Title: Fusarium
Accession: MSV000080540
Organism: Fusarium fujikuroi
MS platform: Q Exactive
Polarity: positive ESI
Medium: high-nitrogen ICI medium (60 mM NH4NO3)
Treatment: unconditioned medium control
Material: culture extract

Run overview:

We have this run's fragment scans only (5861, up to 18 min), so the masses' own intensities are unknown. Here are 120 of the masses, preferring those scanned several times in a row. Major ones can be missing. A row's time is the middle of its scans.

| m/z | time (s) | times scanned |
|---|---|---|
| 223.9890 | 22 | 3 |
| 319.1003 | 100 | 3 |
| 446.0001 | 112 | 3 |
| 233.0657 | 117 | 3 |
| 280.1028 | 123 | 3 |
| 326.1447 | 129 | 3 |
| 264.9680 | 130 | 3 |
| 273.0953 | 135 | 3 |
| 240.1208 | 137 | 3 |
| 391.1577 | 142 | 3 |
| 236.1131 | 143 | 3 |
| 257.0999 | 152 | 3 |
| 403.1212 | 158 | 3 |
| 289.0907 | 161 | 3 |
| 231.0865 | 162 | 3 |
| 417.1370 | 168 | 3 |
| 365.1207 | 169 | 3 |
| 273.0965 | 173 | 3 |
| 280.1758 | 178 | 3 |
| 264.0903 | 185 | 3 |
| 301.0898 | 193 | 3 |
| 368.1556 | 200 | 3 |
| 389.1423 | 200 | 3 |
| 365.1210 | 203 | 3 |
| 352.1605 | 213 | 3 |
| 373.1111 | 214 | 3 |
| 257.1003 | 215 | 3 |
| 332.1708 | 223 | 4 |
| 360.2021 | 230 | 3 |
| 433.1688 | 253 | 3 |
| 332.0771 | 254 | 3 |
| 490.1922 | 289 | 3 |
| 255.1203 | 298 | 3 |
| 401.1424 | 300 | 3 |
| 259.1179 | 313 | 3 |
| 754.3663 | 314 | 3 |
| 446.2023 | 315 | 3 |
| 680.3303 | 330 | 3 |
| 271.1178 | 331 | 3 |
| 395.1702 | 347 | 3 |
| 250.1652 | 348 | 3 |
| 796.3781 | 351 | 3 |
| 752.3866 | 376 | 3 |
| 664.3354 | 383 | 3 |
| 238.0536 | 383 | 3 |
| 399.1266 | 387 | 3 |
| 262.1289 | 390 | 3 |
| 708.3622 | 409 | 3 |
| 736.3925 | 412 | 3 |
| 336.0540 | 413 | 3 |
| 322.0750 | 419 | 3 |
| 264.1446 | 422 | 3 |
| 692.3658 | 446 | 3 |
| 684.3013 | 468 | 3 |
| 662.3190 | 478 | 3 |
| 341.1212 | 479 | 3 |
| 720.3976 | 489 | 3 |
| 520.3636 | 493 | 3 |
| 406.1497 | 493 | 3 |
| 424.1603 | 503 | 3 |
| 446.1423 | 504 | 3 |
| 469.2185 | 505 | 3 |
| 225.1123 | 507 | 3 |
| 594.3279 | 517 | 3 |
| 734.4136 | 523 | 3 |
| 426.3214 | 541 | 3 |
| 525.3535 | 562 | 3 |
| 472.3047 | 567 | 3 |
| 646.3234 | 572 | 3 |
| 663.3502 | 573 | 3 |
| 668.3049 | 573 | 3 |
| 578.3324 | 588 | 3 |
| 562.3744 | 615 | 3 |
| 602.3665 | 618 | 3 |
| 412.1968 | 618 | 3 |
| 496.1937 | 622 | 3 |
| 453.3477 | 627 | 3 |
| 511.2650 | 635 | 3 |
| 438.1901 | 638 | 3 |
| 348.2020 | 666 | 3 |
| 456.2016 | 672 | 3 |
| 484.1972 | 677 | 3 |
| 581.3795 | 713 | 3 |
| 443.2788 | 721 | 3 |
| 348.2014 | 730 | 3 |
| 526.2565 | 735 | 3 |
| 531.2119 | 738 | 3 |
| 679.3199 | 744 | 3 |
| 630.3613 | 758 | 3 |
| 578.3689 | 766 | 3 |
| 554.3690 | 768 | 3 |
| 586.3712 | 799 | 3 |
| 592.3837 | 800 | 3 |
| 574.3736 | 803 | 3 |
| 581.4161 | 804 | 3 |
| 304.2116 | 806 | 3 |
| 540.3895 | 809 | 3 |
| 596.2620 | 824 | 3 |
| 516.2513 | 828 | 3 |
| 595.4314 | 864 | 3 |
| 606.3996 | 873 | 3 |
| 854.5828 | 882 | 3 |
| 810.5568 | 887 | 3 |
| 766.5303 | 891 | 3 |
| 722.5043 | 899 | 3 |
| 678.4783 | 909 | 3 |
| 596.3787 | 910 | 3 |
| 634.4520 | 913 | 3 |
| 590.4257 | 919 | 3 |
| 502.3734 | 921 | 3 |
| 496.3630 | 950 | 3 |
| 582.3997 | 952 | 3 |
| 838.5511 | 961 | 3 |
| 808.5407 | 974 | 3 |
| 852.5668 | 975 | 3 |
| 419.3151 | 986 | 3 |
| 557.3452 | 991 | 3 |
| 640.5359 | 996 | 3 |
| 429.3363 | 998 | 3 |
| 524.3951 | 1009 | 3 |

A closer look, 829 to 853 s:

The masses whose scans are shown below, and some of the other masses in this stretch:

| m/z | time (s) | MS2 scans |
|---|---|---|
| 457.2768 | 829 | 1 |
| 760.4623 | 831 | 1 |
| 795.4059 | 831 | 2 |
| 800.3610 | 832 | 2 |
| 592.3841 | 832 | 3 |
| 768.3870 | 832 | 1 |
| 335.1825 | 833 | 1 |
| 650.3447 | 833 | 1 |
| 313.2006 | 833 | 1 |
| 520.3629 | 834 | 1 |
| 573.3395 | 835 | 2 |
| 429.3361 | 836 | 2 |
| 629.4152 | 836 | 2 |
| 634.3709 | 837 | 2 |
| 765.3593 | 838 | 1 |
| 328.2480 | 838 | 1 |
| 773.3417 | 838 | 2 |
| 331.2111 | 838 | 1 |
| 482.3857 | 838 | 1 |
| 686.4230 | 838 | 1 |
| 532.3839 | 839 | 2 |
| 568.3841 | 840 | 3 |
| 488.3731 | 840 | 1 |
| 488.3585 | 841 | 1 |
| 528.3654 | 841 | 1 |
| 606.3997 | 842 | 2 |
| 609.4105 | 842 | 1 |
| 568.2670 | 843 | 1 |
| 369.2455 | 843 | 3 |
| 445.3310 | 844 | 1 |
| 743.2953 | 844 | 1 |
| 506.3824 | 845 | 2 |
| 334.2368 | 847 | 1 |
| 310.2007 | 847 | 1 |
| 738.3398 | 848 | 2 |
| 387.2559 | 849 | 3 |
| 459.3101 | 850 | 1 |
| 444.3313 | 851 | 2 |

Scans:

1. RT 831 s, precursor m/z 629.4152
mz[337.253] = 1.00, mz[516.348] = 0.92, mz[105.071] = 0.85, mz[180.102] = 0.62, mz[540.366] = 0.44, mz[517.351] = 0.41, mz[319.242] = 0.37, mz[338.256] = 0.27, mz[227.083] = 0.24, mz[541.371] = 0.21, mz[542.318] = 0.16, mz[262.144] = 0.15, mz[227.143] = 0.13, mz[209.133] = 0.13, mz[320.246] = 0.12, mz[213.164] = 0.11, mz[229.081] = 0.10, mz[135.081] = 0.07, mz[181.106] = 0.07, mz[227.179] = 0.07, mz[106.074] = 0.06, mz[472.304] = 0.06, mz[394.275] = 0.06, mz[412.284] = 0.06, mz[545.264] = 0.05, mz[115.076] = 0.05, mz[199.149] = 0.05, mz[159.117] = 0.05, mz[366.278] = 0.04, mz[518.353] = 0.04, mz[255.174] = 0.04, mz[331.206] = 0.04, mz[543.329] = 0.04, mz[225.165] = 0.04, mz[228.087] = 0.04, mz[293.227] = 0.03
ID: Ion C36H57N2O7+, likely [M+NH4]+ of C36H53NO7; structure open. (p = 0.82)

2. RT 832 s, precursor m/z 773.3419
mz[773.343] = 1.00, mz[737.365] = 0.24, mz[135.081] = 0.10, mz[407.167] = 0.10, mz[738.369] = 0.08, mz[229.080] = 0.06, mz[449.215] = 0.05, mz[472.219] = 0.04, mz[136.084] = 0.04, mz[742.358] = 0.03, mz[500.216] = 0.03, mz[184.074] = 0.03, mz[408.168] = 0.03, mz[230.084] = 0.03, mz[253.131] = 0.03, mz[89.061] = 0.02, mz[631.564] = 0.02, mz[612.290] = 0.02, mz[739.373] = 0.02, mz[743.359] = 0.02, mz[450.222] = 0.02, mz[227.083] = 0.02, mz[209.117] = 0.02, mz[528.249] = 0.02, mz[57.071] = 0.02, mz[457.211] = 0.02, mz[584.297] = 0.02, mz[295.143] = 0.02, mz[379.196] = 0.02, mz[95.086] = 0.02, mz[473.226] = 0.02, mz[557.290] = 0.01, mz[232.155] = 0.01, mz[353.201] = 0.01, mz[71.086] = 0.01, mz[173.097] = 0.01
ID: Precursor loses HCl to 737.365. Low-mass fragments fit 135.081 C9H11O+, 95.086 C7H11+, 89.061 C4H9O2+, 71.086 C5H11+. No formula scored well. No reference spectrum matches.

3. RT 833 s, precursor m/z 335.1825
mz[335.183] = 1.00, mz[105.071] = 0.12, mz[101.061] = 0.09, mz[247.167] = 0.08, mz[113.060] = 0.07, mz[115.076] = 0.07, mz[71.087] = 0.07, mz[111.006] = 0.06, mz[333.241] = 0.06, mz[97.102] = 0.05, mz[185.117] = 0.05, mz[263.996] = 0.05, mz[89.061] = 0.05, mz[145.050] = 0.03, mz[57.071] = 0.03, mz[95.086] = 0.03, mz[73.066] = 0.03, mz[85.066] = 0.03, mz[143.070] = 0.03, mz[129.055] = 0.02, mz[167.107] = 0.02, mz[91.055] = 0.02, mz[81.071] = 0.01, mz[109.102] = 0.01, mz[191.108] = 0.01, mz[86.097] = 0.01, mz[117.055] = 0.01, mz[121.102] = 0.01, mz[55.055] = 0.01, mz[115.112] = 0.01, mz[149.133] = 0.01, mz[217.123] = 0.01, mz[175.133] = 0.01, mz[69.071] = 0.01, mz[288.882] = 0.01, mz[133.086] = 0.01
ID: Ion C17H28NaO5+, likely [M+Na]+ of C17H28O5; structure open. (p = 0.81)

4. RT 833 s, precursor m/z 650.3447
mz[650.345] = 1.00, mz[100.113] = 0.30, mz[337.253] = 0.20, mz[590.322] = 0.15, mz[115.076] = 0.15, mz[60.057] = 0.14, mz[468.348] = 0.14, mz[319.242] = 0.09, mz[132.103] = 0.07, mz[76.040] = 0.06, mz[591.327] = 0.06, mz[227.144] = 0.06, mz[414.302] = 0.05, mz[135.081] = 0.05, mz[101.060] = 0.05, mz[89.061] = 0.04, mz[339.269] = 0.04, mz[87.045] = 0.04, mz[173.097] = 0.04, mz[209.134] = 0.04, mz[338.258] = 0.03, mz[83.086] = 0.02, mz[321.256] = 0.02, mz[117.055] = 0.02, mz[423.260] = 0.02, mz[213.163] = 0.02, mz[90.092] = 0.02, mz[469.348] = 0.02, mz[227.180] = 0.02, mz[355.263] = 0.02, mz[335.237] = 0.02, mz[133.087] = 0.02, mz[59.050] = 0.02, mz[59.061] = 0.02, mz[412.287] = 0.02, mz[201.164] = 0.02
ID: Appears at about the same time as scan 1, and together they fit one molecule, C36H53NO7, as [M+NH4]+ there and [M+K]+ here. So this ion is probably C36H53KNO7+.

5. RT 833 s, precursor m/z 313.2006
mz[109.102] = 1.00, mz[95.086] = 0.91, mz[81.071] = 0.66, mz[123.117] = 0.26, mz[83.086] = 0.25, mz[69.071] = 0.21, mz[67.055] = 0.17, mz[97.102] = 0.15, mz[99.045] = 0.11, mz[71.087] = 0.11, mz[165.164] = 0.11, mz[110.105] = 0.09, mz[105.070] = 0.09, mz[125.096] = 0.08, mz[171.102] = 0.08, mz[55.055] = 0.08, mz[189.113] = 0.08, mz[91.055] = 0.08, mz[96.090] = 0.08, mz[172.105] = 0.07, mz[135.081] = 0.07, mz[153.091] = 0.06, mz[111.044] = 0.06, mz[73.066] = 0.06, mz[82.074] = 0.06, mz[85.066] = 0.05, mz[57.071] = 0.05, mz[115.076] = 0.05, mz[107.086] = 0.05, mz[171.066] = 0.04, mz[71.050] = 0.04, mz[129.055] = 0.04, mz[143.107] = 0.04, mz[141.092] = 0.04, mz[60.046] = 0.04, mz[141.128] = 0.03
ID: Appears at about the same time as scan 3, and the two masses fit one molecule, C17H28O5, as [M+Na]+ there and [M+H]+ here. That would make the ion C17H29O5+.

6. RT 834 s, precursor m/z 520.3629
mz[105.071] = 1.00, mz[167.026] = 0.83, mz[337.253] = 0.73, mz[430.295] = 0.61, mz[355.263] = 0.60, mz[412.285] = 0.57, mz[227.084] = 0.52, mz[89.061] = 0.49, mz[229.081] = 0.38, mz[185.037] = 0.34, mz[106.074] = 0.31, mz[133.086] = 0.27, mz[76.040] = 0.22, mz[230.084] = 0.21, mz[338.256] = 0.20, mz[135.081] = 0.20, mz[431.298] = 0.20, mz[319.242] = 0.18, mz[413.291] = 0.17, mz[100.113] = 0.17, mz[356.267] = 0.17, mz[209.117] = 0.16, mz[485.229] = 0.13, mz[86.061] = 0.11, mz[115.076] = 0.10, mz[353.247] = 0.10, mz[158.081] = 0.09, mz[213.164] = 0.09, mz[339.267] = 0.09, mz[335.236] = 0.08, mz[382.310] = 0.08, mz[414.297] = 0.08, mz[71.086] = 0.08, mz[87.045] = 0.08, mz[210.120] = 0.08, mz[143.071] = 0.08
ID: Best ion formula, uncertain: C30H50NO6+. Another ion of the same compound would help confirm this. (p = 0.62)

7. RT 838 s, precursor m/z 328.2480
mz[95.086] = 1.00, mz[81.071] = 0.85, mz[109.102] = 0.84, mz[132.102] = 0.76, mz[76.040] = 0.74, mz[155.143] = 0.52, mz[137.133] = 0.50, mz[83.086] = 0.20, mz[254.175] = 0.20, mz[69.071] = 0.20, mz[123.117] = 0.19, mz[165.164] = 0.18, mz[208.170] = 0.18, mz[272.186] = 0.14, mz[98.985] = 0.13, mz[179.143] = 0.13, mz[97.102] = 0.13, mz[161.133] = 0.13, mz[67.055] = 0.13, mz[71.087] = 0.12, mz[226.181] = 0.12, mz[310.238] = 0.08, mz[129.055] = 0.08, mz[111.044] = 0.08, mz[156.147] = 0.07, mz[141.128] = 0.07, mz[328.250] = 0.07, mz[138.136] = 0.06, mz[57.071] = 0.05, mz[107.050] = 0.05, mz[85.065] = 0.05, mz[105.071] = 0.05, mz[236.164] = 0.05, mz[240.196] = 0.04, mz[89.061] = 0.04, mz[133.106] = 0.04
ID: Ion C18H34NO4+, likely [M+H]+ of C18H33NO4; structure open. (p = 0.92)

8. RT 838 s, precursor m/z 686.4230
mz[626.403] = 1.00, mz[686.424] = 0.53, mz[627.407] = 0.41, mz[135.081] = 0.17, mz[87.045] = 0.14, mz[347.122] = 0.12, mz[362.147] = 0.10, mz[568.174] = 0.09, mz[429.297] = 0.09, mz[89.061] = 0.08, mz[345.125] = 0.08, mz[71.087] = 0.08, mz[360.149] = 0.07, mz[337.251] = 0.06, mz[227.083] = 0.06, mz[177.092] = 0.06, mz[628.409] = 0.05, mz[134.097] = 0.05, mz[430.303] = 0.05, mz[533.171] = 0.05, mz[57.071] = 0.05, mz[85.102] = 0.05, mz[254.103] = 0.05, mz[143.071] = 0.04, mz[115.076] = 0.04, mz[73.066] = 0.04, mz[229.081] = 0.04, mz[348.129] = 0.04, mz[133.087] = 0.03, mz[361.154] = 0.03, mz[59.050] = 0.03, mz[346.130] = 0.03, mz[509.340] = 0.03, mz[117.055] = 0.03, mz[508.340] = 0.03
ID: Precursor loses C2H4O2 to 626.403. Best ion formula, uncertain: C37H61NNaO9+. (p = 0.54)

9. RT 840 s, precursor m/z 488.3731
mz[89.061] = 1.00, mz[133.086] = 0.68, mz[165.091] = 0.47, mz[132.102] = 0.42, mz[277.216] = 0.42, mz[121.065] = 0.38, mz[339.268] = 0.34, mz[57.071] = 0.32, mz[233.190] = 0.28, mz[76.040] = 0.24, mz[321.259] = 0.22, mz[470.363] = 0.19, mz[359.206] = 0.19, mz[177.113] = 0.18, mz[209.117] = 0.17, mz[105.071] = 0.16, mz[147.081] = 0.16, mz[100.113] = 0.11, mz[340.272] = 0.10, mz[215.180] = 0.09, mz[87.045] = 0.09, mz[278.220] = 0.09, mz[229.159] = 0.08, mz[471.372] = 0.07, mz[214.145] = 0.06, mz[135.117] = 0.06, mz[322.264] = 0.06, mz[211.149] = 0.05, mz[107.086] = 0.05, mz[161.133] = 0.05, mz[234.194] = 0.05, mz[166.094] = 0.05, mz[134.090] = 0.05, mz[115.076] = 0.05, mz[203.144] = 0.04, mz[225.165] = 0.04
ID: Ion formula C30H50NO4+; adduct and structure open. (p = 0.97)

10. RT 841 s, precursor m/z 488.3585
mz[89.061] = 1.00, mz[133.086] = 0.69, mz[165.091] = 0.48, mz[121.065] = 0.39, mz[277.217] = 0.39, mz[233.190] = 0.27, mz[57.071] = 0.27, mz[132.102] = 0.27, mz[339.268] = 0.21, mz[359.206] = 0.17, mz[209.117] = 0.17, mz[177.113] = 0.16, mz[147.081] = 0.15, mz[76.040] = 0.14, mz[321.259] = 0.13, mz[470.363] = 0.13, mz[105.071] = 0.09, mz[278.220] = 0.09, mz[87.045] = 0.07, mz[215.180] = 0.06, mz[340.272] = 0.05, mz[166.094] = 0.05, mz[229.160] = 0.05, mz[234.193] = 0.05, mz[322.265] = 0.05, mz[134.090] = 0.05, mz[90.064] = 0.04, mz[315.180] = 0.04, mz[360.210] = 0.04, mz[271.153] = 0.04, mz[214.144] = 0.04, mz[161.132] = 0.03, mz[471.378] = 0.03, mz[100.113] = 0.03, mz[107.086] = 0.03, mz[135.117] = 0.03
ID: Ion formula C26H50NO7+; adduct and structure open. (p = 1.00)

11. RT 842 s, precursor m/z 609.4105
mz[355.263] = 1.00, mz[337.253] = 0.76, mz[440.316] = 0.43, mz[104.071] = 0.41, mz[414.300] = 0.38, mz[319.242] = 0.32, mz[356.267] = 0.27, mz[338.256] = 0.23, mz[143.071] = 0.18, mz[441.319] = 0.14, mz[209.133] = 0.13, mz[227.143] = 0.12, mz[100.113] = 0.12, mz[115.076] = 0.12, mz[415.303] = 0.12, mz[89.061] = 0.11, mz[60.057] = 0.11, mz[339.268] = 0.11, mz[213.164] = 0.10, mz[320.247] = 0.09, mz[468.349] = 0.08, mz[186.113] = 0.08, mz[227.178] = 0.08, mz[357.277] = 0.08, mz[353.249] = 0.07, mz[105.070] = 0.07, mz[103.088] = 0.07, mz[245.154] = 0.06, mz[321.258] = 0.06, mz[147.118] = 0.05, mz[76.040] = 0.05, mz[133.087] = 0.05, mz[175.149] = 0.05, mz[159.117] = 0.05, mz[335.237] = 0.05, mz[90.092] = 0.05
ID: Ion formula C33H57N2O8+; adduct and structure open. (p = 0.97)

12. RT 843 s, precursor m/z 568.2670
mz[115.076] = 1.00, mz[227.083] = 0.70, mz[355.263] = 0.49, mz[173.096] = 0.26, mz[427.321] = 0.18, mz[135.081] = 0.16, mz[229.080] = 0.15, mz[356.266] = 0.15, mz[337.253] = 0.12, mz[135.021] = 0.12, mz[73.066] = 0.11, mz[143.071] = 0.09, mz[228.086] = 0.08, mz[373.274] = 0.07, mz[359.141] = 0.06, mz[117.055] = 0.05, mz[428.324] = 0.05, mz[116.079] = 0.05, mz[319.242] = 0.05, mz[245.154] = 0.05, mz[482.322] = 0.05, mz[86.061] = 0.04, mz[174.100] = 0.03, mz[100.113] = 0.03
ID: Low-mass fragments fit 135.081 C9H11O+, 117.055 C5H9O3+, 115.076 C6H11O2+. No formula scored well. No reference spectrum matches.

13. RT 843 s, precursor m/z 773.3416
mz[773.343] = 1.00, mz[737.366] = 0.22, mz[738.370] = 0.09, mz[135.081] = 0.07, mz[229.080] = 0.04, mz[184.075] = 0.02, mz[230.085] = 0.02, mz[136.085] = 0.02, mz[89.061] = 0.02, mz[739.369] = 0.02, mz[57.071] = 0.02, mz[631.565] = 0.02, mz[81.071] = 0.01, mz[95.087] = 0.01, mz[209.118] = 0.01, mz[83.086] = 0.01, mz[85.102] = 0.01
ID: Precursor loses HCl to 737.366. Low-mass fragments fit 135.081 C9H11O+. No formula scored well. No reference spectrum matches.

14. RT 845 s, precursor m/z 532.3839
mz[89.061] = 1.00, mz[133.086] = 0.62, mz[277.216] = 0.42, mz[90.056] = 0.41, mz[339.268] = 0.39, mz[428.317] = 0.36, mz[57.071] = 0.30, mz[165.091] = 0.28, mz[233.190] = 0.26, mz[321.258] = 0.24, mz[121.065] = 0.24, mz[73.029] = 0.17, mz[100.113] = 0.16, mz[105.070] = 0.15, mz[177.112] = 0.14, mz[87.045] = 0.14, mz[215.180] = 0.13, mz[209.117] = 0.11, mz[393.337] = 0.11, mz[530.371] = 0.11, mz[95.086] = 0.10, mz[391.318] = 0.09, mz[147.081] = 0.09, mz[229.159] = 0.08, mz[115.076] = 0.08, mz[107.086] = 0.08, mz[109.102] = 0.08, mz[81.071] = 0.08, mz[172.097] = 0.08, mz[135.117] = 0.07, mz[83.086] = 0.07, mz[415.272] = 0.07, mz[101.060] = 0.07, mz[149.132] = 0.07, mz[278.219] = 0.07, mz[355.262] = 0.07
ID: Ion formula C28H54NO8+; adduct and structure open. (p = 0.97) Class: Benzene and substituted derivatives. This scan alone may not settle the call.

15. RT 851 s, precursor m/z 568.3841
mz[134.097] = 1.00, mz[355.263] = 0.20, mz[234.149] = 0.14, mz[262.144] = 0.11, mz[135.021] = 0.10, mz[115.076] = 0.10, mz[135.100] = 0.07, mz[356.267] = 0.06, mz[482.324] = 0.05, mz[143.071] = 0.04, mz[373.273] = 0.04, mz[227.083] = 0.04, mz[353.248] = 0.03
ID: Best ion formula, uncertain: C31H54NO8+. This scan alone may not settle the call. (p = 0.77)

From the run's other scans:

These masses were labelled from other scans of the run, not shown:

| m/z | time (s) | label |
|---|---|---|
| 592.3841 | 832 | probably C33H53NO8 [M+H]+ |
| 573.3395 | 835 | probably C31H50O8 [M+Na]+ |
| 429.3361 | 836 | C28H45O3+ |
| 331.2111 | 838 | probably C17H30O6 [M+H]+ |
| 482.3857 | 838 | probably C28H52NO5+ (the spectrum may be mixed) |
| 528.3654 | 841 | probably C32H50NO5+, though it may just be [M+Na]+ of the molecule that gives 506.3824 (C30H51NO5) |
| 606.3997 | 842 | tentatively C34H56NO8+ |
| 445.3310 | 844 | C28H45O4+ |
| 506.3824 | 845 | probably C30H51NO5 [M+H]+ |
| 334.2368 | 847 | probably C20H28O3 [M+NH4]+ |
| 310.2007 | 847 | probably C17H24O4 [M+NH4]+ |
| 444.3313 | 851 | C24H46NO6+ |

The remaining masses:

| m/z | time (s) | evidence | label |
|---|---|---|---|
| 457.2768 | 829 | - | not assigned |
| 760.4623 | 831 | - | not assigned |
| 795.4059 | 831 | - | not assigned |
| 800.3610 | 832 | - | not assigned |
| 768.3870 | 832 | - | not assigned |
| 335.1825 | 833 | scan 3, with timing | probably [M+Na]+ of the molecule that gives 313.2006 (C17H28O5) |
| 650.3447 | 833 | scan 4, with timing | probably [M+K]+ of the molecule that gives 629.4152 (C36H53NO7) |
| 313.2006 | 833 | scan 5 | probably C17H28O5 [M+H]+ |
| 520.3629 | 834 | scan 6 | tentatively C30H50NO6+ |
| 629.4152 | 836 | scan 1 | probably C36H53NO7 [M+NH4]+ |
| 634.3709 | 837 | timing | probably [M+Na]+ of the molecule that gives 629.4152 (C36H53NO7) |
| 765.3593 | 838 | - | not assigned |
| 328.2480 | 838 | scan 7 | probably C18H33NO4 [M+H]+ |
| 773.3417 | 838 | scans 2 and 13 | not assigned |
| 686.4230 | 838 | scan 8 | tentatively C37H61NNaO9+ |
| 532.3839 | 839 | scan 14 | probably C28H54NO8+ |
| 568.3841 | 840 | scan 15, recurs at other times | tentatively C31H54NO8+ (perhaps background, or a peak's tail) |
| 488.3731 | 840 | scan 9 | C30H50NO4+ |
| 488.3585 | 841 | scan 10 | C26H50NO7+ |
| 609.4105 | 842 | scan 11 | C33H57N2O8+ |
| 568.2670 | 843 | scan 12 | not assigned |
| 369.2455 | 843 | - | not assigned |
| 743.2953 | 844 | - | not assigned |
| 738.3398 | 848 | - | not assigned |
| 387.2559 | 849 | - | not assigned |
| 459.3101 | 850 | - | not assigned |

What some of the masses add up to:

- At 833 s, 2 masses probably come from one molecule, C17H28O5: 313.2006 [M+H]+ and 335.1825 [M+Na]+.
- At 836 s, 3 masses probably come from one molecule, C36H53NO7: 629.4152 [M+NH4]+, 634.3709 [M+Na]+ and 650.3447 [M+K]+.